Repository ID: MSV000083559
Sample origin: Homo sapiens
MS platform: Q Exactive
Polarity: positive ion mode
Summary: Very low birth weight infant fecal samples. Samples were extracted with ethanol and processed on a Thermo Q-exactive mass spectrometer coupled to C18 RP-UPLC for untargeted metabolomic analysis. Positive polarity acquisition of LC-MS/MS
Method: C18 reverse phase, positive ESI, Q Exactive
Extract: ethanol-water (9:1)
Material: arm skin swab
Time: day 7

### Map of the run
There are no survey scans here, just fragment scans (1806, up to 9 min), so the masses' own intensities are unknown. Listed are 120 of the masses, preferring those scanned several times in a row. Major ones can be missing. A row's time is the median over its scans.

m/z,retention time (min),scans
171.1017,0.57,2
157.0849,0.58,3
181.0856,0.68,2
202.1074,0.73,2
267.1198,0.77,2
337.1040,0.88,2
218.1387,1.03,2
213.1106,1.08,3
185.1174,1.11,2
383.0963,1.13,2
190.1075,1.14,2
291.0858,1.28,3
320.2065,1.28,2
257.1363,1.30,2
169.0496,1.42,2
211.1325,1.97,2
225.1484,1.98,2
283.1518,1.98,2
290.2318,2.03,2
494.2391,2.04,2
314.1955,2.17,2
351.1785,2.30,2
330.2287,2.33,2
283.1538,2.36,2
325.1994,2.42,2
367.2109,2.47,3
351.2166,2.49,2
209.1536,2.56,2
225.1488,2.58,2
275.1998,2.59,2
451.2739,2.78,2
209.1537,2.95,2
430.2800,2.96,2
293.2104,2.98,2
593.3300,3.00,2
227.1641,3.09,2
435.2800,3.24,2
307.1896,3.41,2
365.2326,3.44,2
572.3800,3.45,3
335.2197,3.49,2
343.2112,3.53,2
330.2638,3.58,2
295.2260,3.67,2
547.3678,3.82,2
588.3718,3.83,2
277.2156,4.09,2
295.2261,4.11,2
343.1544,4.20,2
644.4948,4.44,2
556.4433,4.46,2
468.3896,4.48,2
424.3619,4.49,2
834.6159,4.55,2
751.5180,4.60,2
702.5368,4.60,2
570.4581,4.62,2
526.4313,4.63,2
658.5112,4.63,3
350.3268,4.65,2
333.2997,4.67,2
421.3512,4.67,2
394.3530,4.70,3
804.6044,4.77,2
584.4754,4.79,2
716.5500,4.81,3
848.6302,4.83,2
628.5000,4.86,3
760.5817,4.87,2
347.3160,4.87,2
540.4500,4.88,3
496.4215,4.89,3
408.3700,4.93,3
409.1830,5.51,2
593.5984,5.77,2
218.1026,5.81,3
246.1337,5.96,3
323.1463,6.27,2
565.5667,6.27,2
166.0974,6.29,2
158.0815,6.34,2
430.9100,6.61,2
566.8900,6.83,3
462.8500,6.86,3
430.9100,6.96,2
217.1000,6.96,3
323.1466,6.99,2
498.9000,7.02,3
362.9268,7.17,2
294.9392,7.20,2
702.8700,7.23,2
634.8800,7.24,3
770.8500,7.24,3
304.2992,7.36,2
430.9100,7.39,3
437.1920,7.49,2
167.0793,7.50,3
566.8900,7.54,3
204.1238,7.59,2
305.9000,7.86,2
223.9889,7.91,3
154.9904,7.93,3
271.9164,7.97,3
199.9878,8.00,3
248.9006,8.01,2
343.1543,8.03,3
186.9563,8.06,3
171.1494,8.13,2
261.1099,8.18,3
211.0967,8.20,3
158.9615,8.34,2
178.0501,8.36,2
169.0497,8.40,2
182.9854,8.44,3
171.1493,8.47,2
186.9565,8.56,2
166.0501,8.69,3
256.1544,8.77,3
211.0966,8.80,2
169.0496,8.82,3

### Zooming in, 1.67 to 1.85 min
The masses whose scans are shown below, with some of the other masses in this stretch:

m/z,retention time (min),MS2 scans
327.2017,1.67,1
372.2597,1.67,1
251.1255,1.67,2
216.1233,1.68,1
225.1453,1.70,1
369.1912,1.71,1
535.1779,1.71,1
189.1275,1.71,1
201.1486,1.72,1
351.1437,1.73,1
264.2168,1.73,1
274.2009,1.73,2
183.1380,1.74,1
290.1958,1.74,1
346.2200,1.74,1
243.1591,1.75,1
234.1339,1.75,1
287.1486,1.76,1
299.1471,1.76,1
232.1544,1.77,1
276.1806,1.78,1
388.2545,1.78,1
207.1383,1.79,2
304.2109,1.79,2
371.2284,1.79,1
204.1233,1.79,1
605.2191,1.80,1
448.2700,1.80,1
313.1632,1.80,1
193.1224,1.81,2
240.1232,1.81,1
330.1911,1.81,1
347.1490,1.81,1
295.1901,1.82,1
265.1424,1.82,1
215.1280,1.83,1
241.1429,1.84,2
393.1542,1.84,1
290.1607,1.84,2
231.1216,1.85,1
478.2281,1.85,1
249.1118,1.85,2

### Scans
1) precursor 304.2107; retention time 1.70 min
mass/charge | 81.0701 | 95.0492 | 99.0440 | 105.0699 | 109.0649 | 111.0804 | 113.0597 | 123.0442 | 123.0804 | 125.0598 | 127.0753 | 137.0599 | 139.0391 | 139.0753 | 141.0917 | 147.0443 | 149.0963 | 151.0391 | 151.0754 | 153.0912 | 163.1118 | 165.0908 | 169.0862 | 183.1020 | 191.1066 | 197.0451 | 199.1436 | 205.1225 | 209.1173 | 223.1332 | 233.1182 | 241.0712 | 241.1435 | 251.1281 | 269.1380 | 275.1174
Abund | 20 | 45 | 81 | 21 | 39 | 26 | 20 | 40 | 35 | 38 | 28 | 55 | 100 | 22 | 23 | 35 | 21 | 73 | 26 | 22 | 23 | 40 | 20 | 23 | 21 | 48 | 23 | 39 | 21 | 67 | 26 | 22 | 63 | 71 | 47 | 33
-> Best ion formula, uncertain: C15H30NO5+. Another ion of the same compound would help confirm this. (p = 0.55).
Assigned peaks: 81.0701 = C6H9+; 95.0492 = C6H7O+; 99.0440 = C5H7O2+; 105.0699 = C8H9+; 109.0649 = C7H9O+; 111.0804 = C7H11O+; 113.0597 = C6H9O2+; 123.0442 = C7H7O2+; 125.0598 = C7H9O2+; 127.0753 = C7H11O2+; 137.0599 = C8H9O2+; 139.0391 = C7H7O3+; 139.0753 = C8H11O2+; 141.0917 = C8H13O2+; 147.0443 = C9H7O2+; 149.0963 = C10H13O+; 151.0391 = C8H7O3+; 151.0754 = C9H11O2+; 153.0912 = C9H13O2+; 163.1118 = C11H15O+; 165.0908 = C10H13O2+; 191.1066 = C12H15O2+; 205.1225 = C13H17O2+; 209.1173 = C12H17O3+; 223.1332 = C13H19O3+; 241.1435 = C13H21O4+

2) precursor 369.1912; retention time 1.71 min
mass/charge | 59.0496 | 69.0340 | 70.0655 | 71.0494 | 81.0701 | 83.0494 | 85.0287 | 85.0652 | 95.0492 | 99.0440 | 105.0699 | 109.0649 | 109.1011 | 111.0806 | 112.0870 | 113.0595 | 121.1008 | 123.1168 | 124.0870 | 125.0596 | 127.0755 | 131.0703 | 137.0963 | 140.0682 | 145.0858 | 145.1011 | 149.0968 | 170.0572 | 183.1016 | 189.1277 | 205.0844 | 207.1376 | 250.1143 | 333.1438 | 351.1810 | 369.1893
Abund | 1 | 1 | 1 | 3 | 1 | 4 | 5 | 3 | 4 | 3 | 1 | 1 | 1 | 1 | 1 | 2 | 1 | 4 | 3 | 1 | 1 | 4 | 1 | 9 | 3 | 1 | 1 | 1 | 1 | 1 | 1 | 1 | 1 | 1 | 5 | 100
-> Neutral losses: H2O to 351.1810. Tentative formulas, best first: C20H25N4O3+ 0.62. If right, neutral C20H24N4O3, [M+H]+. Assuming C20H25N4O3+: assigned ions: 351.1810 C20H23N4O2+, 207.1376 C13H19O2+, 189.1277 C13H17O+, 183.1016 C10H15O3+, 170.0572 C6H8N3O3+, 149.0968 C10H13O+, 145.1011 C11H13+, 145.0858 C7H13O3+, 137.0963 C9H13O+, 131.0703 C6H11O3+, 127.0755 C7H11O2+, 125.0596 C7H9O2+, 124.0870 C6H10N3+, 123.1168 C9H15+, 121.1008 C9H13+, 113.0595 C6H9O2+, 112.0870 C5H10N3+, 111.0806 C7H11O+, 109.1011 C8H13+, 109.0649 C7H9O+, 105.0699 C8H9+, 99.0440 C5H7O2+, 95.0492 C6H7O+, 85.0652 C5H9O+, 85.0287 C4H5O2+, 83.0494 C5H7O+, 81.0701 C6H9+, 71.0494 C4H7O+, 70.0655 C4H8N+, 69.0340 C4H5O+, 59.0496 C3H7O+. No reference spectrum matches.

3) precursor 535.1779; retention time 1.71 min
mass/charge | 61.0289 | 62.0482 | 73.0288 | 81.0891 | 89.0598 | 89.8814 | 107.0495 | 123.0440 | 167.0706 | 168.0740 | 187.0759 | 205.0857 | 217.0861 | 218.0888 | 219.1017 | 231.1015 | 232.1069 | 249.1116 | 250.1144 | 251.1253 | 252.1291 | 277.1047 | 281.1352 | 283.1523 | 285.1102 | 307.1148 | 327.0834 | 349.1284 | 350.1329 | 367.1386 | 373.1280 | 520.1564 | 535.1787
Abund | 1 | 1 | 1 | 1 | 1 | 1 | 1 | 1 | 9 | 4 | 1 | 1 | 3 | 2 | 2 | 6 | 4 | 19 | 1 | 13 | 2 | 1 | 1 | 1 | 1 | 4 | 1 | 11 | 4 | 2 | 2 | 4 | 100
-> Likely formula C24H32O12 ([M+Na]+, ion C24H32NaO12+). This scan alone may not settle the call. (p = 0.71).
Assigned peaks: 61.0289 = C2H5O2+; 73.0288 = C3H5O2+; 89.0598 = C4H9O2+; 107.0495 = C7H7O+; 123.0440 = C7H7O2+; 167.0706 = C9H11O3+; 187.0759 = C12H11O2+; 205.0857 = C12H13O3+; 217.0861 = C13H13O3+; 219.1017 = C13H15O3+; 231.1015 = C14H15O3+; 232.1069 = C12H17NaO3+•; 251.1253 = C12H20NaO4+; 277.1047 = C13H18NaO5+; 281.1352 = C13H22NaO5+; 285.1102 = C15H18NaO4+; 307.1148 = C14H20NaO6+; 327.0834 = C16H16NaO6+; 520.1564 = C23H29NaO12+•; 535.1787 = C24H32NaO12+ precursor

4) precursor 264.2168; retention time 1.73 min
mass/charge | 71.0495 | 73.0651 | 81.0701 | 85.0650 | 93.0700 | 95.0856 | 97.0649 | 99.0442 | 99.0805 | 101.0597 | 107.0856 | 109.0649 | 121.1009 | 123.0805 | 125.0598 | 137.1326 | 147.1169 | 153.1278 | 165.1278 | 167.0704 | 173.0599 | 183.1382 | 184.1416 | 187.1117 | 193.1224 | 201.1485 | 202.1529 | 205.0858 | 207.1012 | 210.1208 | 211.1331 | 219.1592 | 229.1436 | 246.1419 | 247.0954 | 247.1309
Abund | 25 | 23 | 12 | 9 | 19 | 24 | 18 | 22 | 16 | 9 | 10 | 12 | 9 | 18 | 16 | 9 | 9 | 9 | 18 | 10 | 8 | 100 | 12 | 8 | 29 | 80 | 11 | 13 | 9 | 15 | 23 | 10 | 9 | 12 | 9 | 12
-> Composition C13H30NO4+; not identified further. (p = 0.91).
Assigned peaks: 71.0495 = C4H7O+; 73.0651 = C4H9O+; 81.0701 = C6H9+; 85.0650 = C5H9O+; 93.0700 = C7H9+; 95.0856 = C7H11+; 97.0649 = C6H9O+; 99.0442 = C5H7O2+; 99.0805 = C6H11O+; 101.0597 = C5H9O2+; 107.0856 = C8H11+; 109.0649 = C7H9O+; 121.1009 = C9H13+; 125.0598 = C7H9O2+; 137.1326 = C10H17+; 147.1169 = C11H15+; 153.1278 = C10H17O+; 165.1278 = C11H17O+; 183.1382 = C11H19O2+; 201.1485 = C11H21O3+; 219.1592 = C11H23O4+ (C2H7N lost)

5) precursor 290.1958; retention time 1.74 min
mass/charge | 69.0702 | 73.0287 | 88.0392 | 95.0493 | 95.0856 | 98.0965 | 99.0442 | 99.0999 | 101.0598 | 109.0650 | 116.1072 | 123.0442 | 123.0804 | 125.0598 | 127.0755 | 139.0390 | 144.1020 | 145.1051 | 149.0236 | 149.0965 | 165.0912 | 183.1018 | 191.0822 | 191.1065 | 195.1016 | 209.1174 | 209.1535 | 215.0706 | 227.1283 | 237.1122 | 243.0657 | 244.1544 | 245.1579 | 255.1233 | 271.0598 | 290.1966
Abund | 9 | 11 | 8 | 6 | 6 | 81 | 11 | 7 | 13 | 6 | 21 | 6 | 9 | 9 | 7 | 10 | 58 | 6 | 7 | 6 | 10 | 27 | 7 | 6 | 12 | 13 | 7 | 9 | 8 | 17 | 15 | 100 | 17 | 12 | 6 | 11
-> Best ion formula, uncertain: C14H28NO5+. This scan alone may not settle the call. (p = 0.75).
Assigned peaks: 69.0702 = C5H9+; 73.0287 = C3H5O2+; 88.0392 = C3H6NO2+; 95.0493 = C6H7O+; 95.0856 = C7H11+; 98.0965 = C6H12N+; 99.0442 = C5H7O2+; 101.0598 = C5H9O2+; 109.0650 = C7H9O+; 116.1072 = C6H14NO+; 123.0442 = C7H7O2+; 125.0598 = C7H9O2+; 127.0755 = C7H11O2+; 139.0390 = C7H7O3+; 144.1020 = C7H14NO2+; 149.0965 = C10H13O+; 191.1065 = C12H15O2+; 195.1016 = C11H15O3+; 209.1174 = C12H17O3+; 209.1535 = C13H21O2+; 227.1283 = C12H19O4+; 244.1544 = C12H22NO4+ (C2H6O lost); 290.1966 = C14H28NO5+ precursor

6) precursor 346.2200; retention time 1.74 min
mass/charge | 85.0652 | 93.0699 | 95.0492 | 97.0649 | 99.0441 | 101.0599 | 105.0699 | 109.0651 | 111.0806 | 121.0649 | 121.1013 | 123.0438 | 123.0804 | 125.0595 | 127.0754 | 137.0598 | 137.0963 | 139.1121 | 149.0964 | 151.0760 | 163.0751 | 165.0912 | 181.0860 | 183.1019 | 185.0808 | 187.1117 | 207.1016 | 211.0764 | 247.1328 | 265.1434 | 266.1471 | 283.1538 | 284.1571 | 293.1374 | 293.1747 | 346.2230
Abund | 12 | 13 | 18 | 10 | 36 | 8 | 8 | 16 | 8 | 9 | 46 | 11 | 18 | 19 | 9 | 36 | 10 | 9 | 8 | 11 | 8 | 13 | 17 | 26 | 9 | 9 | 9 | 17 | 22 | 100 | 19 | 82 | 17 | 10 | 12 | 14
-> Best ion formula, uncertain: C17H32NO6+. (p = 0.59).
Assigned peaks: 85.0652 = C5H9O+; 93.0699 = C7H9+; 95.0492 = C6H7O+; 97.0649 = C6H9O+; 99.0441 = C5H7O2+; 101.0599 = C5H9O2+; 105.0699 = C8H9+; 109.0651 = C7H9O+; 111.0806 = C7H11O+; 121.0649 = C8H9O+; 121.1013 = C9H13+; 123.0438 = C7H7O2+; 125.0595 = C7H9O2+; 127.0754 = C7H11O2+; 137.0598 = C8H9O2+; 137.0963 = C9H13O+; 139.1121 = C9H15O+; 149.0964 = C10H13O+; 151.0760 = C9H11O2+; 163.0751 = C10H11O2+; 165.0912 = C10H13O2+; 181.0860 = C10H13O3+; 183.1019 = C10H15O3+; 185.0808 = C9H13O4+; 187.1117 = C13H15O+; 247.1328 = C15H19O3+; 265.1434 = C15H21O4+; 283.1538 = C15H23O5+; 293.1747 = C17H25O4+ (2 H2O + NH3 lost); 346.2230 = C17H32NO6+ precursor

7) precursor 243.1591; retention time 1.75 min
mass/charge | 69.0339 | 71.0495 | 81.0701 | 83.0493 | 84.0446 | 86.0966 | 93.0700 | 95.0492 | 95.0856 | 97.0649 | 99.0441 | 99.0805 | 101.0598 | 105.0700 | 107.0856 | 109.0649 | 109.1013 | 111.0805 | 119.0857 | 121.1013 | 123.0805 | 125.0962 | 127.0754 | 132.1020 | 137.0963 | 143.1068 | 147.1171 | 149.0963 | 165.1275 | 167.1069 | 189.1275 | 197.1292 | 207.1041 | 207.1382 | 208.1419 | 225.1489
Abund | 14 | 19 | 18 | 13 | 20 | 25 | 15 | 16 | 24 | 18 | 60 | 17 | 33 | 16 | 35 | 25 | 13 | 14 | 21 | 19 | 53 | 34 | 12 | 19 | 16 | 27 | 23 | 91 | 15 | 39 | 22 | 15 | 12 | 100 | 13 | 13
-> Neutral losses: H2O to 225.1489, 2 H2O to 207.1382, 3 H2O to 189.1275. By mass alone: 121.1013 C9H13+, 109.1013 C8H13+, 107.0856 C8H11+, 95.0856 C7H11+, 93.0700 C7H9+, 86.0966 C5H12N+, 81.0701 C6H9+. No formula scored well. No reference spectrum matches.

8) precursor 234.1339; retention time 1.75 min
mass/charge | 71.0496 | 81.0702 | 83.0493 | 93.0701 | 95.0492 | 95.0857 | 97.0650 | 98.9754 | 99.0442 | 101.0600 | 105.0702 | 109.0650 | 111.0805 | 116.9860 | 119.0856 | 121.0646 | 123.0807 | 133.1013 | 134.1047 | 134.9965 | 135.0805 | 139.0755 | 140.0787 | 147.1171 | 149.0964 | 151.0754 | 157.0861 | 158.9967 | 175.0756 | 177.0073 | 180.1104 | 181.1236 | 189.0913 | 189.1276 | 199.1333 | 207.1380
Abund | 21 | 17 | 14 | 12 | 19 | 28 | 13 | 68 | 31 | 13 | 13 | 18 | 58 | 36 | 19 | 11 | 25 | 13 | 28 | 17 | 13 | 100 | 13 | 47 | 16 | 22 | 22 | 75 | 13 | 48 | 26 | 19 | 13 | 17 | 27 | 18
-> Likely formula C10H16O5 ([M+NH4]+, ion C10H20NO5+).

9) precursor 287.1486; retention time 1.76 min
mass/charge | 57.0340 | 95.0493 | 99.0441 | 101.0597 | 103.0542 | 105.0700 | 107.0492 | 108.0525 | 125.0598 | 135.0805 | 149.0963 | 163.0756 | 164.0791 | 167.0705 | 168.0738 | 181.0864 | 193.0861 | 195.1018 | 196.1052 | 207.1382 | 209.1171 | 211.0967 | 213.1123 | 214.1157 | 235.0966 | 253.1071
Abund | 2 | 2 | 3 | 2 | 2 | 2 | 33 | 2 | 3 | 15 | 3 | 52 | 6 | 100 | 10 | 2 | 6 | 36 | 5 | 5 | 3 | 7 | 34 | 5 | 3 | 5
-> Likely formula C14H22O6 ([M+H]+, ion C14H23O6+). (p = 0.87).
Possible structures for C14H22O6 [M+H]+ (probability): COc1cc(CCCO)cc(OC)c1OC(CO)CO: 0.14; not listed: 0.86
Assigned peaks: 107.0492 = C7H7O+; 135.0805 = C9H11O+; 167.0705 = C9H11O3+; 193.0861 = C11H13O3+; 195.1018 = C11H15O3+ (C3H8O3 lost); 207.1382 = C13H19O2+ (CH4O4 lost); 211.0967 = C11H15O4+ (C3H8O2 lost); 213.1123 = C11H17O4+ (C3H6O2 lost); 253.1071 = C13H17O5+

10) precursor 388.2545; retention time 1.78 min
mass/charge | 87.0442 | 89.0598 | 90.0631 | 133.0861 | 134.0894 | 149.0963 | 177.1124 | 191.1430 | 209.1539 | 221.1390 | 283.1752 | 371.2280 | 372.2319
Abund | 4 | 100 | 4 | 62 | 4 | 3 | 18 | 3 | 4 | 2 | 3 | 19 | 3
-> [M+NH4]+ of C16H34O9, probably Octaethylene glycol, OCCOCCOCCOCCOCCOCCOCCOCCO. (p = 0.89). Class: Organooxygen compounds.
Possible structures for C16H34O9 [M+NH4]+ (probability): Octaethylene glycol, OCCOCCOCCOCCOCCOCCOCCOCCO: 0.89; not listed: 0.11
Assigned peaks: 89.0598 = C4H9O2+ (*CCOCCO); 133.0861 = C6H13O3+ (*CCOCCOCCO); 177.1124 = C8H17O4+ (*CCOCCOCCOCCO); 209.1539 = C13H21O2+; 371.2280 = C16H35O9+ (NH3 lost)

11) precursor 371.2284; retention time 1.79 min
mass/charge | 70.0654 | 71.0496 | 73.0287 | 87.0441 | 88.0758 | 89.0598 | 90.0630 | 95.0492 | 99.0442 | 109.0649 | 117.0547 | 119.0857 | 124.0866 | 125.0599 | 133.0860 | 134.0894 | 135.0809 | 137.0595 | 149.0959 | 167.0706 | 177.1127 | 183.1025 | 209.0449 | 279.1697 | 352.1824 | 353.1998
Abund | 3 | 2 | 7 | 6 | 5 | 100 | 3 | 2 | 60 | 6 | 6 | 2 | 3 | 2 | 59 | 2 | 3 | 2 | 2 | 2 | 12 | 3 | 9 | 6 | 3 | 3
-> Appears at about the same time as scan 10, and the two masses fit one molecule, C16H34O9, as [M+NH4]+ there and [M+H]+ here. [M+H]+ of C16H34O9, probably Octaethylene glycol, OCCOCCOCCOCCOCCOCCOCCOCCO. (p = 0.73). Class: Organooxygen compounds.
Possible structures for C16H34O9 [M+H]+ (probability): Octaethylene glycol, OCCOCCOCCOCCOCCOCCOCCOCCO: 0.73; not listed: 0.27
Assigned peaks: 73.0287 = C3H5O2+; 87.0441 = C4H7O2+; 89.0598 = C4H9O2+ (*CCOCCO); 99.0442 = C5H7O2+; 109.0649 = C7H9O+; 117.0547 = C5H9O3+; 133.0860 = C6H13O3+ (*CCOCCOCCO); 177.1127 = C8H17O4+ (*CCOCCOCCOCCO)

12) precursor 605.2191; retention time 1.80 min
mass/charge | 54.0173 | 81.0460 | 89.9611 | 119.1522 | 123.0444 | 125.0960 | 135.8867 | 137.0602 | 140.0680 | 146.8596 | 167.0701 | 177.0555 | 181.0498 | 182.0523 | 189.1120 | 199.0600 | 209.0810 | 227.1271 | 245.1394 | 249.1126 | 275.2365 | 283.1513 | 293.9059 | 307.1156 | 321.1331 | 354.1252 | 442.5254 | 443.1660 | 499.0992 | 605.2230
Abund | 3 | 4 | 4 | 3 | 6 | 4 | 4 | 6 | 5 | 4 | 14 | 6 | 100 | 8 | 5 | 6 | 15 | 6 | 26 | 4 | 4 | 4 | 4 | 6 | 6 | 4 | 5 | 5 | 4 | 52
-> Tentatively Lyoniresinol 9'-glucoside, COc1cc(C2c3c(cc(OC)c(O)c3OC)CC(CO)C2COC2OC(CO)C(O)C(O)C2O)cc(OC)c1O or a related isomer (C28H38O13, [M+Na]+). This scan alone may not settle the call. (p = 0.52).
Possible structures for C28H38O13 [M+Na]+ (probability): Lyoniresinol 9'-glucoside, COc1cc(C2c3c(cc(OC)c(O)c3OC)CC(CO)C2COC2OC(CO)C(O)C(O)C2O)cc(OC)c1O: 0.20; COc1cc(CC2COC(c3cc(OC)c(O)c(OC)c3)C2COC2OC(CO)C(O)C(O)C2O)cc(OC)c1O: 0.08; Lyoniresinol 9-glucoside, COc1cc(C2c3c(cc(OC)c(O)c3OC)CC(COC3OC(CO)C(O)C(O)C3O)C2CO)cc(OC)c1O: 0.03; not listed: 0.69
Assigned peaks: 123.0444 = C7H7O2+; 137.0602 = C8H9O2+; 167.0701 = C9H11O3+; 177.0555 = C10H9O3+; 181.0498 = C9H9O4+; 189.1120 = C9H17O4+; 199.0600 = C9H11O5+; 209.0810 = C11H13O4+; 245.1394 = C12H21O5+; 249.1126 = C14H17O4+; 283.1513 = C13H24NaO5+; 443.1660 = C22H28NaO8+; 605.2230 = C28H38NaO13+ precursor

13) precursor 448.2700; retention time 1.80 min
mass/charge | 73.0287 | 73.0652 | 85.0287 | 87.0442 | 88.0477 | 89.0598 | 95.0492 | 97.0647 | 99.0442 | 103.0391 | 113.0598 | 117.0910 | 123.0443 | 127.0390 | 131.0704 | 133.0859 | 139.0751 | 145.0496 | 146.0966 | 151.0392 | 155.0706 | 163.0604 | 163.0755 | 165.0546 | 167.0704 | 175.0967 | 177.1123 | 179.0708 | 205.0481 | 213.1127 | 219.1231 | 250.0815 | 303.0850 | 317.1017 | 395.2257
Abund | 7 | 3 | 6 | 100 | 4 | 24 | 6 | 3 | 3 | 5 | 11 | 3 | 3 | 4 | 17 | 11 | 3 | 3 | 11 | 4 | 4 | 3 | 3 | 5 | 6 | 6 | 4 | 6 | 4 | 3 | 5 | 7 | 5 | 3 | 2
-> By mass alone: 146.0966 C10H12N+, 89.0598 C4H9O2+, 87.0442 C4H7O2+, 85.0287 C4H5O2+, 73.0287 C3H5O2+. Tentative formulas, best first: C25H38NO6+ 0.38. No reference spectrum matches.

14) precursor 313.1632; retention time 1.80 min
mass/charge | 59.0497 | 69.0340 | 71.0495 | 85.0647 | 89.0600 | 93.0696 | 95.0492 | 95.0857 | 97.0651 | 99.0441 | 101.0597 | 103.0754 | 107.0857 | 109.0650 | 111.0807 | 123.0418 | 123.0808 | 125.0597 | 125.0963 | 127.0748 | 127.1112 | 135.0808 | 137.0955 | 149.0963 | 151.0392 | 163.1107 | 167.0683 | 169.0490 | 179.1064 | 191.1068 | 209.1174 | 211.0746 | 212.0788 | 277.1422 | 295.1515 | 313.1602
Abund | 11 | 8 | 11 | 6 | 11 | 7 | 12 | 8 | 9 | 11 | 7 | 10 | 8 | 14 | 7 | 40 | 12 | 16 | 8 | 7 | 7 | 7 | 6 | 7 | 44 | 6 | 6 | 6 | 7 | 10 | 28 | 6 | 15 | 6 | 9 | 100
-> Neutral losses: 2 H2O to 277.1422. By mass alone: 107.0857 C8H11+, 95.0857 C7H11+, 93.0696 C7H9+, 89.0600 C4H9O2+, 59.0497 C3H7O+. No formula scored well. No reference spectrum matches.

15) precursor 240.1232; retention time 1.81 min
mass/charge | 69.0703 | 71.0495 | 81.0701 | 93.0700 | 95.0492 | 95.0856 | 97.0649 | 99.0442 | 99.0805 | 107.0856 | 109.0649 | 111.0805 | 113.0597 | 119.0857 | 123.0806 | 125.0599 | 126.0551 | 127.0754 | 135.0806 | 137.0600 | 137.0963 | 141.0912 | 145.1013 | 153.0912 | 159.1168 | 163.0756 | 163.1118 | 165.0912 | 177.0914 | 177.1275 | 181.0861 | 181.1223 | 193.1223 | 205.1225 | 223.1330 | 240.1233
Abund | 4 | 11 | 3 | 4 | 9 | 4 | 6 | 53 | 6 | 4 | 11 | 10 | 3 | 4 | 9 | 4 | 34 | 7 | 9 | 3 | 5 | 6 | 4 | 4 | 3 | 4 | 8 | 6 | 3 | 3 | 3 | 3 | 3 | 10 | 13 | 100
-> Likely formula C12H17NO4 ([M+H]+, ion C12H18NO4+). (p = 0.81).
Assigned peaks: 69.0703 = C5H9+; 71.0495 = C4H7O+; 81.0701 = C6H9+; 93.0700 = C7H9+; 95.0492 = C6H7O+; 95.0856 = C7H11+; 97.0649 = C6H9O+; 99.0442 = C5H7O2+; 99.0805 = C6H11O+; 107.0856 = C8H11+; 109.0649 = C7H9O+; 111.0805 = C7H11O+; 113.0597 = C6H9O2+; 119.0857 = C9H11+; 125.0599 = C7H9O2+; 126.0551 = C6H8NO2+; 127.0754 = C7H11O2+; 135.0806 = C9H11O+; 137.0600 = C8H9O2+; 137.0963 = C9H13O+; 141.0912 = C8H13O2+ (C4H5NO2 lost); 145.1013 = C11H13+ (CH5NO4 lost); 153.0912 = C9H13O2+ (C3H5NO2 lost); 163.0756 = C10H11O2+ (C2H7NO2 lost); 163.1118 = C11H15O+ (CH3NO3 lost); 165.0912 = C10H13O2+ (C2H5NO2 lost); 177.0914 = C11H13O2+ (CH5NO2 lost); 181.0861 = C10H13O3+ (C2H5NO lost); 181.1223 = C11H17O2+ (CHNO2 lost); 240.1233 = C12H18NO4+ precursor

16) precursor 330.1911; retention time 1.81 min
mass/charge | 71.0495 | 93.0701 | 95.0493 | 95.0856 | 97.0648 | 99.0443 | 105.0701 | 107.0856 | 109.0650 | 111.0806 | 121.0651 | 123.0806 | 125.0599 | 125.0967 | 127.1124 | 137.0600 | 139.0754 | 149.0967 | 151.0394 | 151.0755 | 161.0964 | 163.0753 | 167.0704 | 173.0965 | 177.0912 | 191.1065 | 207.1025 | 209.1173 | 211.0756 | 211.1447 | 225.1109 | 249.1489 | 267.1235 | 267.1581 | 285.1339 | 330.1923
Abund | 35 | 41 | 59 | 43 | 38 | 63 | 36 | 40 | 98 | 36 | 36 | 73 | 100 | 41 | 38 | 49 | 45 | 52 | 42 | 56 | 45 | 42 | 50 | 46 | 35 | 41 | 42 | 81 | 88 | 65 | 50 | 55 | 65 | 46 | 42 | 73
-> Likely formula C16H24O6 ([M+NH4]+, ion C16H28NO6+). (p = 0.86).
Possible structures for C16H24O6 [M+NH4]+ (probability): CC(C)(O)C1CC23OC2C2OC(C)(C)C(O)CC24OC4C3O1: 0.12; not listed: 0.88
Assigned peaks: 71.0495 = C4H7O+; 93.0701 = C7H9+; 95.0493 = C6H7O+; 95.0856 = C7H11+; 97.0648 = C6H9O+; 99.0443 = C5H7O2+; 105.0701 = C8H9+; 107.0856 = C8H11+; 109.0650 = C7H9O+; 111.0806 = C7H11O+; 121.0651 = C8H9O+; 125.0599 = C7H9O2+; 125.0967 = C8H13O+; 127.1124 = C8H15O+; 137.0600 = C8H9O2+; 139.0754 = C8H11O2+; 149.0967 = C10H13O+; 151.0394 = C8H7O3+; 151.0755 = C9H11O2+; 161.0964 = C11H13O+; 163.0753 = C10H11O2+; 167.0704 = C9H11O3+; 173.0965 = C12H13O+; 177.0912 = C11H13O2+; 209.1173 = C12H17O3+; 225.1109 = C12H17O4+; 249.1489 = C15H21O3+; 267.1235 = C14H19O5+; 267.1581 = C15H23O4+ (CH5NO2 lost); 285.1339 = C14H21O6+ (C2H7N lost); 330.1923 = C16H28NO6+ precursor

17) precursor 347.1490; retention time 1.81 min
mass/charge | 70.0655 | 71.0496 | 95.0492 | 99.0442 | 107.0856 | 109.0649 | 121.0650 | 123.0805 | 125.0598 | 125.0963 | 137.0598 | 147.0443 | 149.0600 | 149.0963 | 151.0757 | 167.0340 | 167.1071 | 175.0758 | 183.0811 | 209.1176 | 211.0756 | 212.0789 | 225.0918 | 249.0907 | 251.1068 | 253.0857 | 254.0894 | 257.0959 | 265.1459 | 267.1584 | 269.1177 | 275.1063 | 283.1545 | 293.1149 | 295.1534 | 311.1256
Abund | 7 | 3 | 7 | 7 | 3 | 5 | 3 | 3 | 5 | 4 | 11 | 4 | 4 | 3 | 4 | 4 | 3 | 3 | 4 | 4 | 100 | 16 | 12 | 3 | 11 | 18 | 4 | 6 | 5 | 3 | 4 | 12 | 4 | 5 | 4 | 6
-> Best ion formula, uncertain: C19H23O6+. (p = 0.67).
Possible structures for C19H22O6 [M+H]+ (probability): Oc1ccc2cc1-c1cc(ccc1O)CC(O)C(O)CC(O)C(O)C2: 0.30; Oc1ccc2cc1-c1cc(ccc1O)CC(O)C(O)C(O)CC(O)C2: 0.07; CC1CC(=O)C2C(C1)CC(O)C1(O)C(O)c3c(O)cccc3C(=O)C21: 0.05; not listed: 0.58
Assigned peaks: 95.0492 = C6H7O+; 99.0442 = C5H7O2+; 109.0649 = C7H9O+; 125.0598 = C7H9O2+; 137.0598 = C8H9O2+; 147.0443 = C9H7O2+; 151.0757 = C9H11O2+; 209.1176 = C12H17O3+; 211.0756 = C14H11O2+; 225.0918 = C15H13O2+; 251.1068 = C17H15O2+; 253.0857 = C16H13O3+; 257.0959 = C19H13O+; 269.1177 = C17H17O3+ (C2H6O3 lost); 275.1063 = C19H15O2+

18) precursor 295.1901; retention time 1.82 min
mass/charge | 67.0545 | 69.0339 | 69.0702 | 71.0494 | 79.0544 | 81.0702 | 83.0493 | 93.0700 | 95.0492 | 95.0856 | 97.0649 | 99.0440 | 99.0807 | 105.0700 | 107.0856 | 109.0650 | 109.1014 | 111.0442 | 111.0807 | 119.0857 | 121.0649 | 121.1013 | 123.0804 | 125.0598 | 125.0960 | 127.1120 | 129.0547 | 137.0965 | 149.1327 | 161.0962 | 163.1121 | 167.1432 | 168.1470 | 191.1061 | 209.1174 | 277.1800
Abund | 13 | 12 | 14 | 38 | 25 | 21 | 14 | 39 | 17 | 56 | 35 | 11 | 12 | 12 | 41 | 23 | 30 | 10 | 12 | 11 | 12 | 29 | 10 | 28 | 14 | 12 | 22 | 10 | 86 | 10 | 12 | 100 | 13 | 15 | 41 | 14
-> Likely formula C17H26O4 ([M+H]+, ion C17H27O4+). (p = 0.74).
Assigned peaks: 67.0545 = C5H7+; 69.0339 = C4H5O+; 69.0702 = C5H9+; 71.0494 = C4H7O+; 79.0544 = C6H7+; 81.0702 = C6H9+; 83.0493 = C5H7O+; 93.0700 = C7H9+; 95.0492 = C6H7O+; 95.0856 = C7H11+; 97.0649 = C6H9O+; 99.0440 = C5H7O2+; 99.0807 = C6H11O+; 105.0700 = C8H9+; 107.0856 = C8H11+; 109.0650 = C7H9O+; 109.1014 = C8H13+; 111.0442 = C6H7O2+; 111.0807 = C7H11O+; 119.0857 = C9H11+; 121.0649 = C8H9O+; 121.1013 = C9H13+; 125.0598 = C7H9O2+; 125.0960 = C8H13O+; 127.1120 = C8H15O+; 129.0547 = C6H9O3+; 137.0965 = C9H13O+; 149.1327 = C11H17+; 161.0962 = C11H13O+; 163.1121 = C11H15O+; 167.1432 = C11H19O+; 191.1061 = C12H15O2+; 209.1174 = C12H17O3+ (C5H10O lost); 277.1800 = C17H25O3+ (H2O lost)

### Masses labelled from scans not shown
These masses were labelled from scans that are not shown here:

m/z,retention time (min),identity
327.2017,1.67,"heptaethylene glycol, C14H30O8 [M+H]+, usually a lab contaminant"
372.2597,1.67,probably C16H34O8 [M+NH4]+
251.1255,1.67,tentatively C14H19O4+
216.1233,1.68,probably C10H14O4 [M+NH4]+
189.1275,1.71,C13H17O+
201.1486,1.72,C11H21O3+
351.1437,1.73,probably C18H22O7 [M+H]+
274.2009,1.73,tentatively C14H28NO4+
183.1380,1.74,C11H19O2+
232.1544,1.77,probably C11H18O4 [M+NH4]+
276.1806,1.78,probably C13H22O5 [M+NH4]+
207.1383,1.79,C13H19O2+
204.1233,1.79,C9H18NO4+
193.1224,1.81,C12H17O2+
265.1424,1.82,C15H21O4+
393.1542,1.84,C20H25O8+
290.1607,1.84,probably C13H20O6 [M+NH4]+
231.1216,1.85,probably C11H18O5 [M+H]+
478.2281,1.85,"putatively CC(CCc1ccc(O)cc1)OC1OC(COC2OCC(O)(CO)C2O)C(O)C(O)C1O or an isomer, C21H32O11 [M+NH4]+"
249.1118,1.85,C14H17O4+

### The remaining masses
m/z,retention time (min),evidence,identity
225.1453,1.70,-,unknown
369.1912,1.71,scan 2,unknown
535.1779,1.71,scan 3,probably C24H32O12 [M+Na]+
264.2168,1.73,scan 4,C13H30NO4+
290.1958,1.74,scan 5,tentatively C14H28NO5+
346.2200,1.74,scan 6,tentatively C17H32NO6+
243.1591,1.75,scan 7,unknown
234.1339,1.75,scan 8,probably C10H16O5 [M+NH4]+
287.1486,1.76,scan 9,probably C14H22O6 [M+H]+
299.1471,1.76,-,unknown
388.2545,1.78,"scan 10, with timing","probably [M+NH4]+ of the molecule that gives 371.2284 (likely Octaethylene glycol), usually a lab contaminant"
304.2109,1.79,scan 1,tentatively C15H30NO5+
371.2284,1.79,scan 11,"likely Octaethylene glycol, C16H34O9 [M+H]+, usually a lab contaminant"
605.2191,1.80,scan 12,"tentatively Lyoniresinol 9'-glucoside or an isomer, C28H38O13 [M+Na]+"
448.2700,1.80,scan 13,unknown
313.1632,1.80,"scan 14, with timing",probably [M+H]+ of the molecule that gives 330.1911 (C16H24O6)
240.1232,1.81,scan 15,probably C12H17NO4 [M+H]+
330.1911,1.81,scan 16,probably C16H24O6 [M+NH4]+
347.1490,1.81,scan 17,tentatively C19H23O6+
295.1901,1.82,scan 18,probably C17H26O4 [M+H]+
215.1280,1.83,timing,probably [M+H]+ of the molecule that gives 232.1544 (C11H18O4)
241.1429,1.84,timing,probably [M+H-H2O]+ of the molecule that gives 276.1806 (C13H22O5)

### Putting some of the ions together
- At 1.77 min, 2 masses probably come from one molecule, C11H18O4: 232.1544 [M+NH4]+ and 215.1280 [M+H]+.
- At 1.78 min, 2 masses probably come from one molecule, C13H22O5: 276.1806 [M+NH4]+ and 241.1429 [M+H-H2O]+.
- At 1.79 min, 2 masses probably come from one molecule, likely Octaethylene glycol (C16H34O9), usually a lab contaminant: 371.2284 [M+H]+ and 388.2545 [M+NH4]+.
- At 1.81 min, 2 masses probably come from one molecule, C16H24O6: 330.1911 [M+NH4]+ and 313.1632 [M+H]+.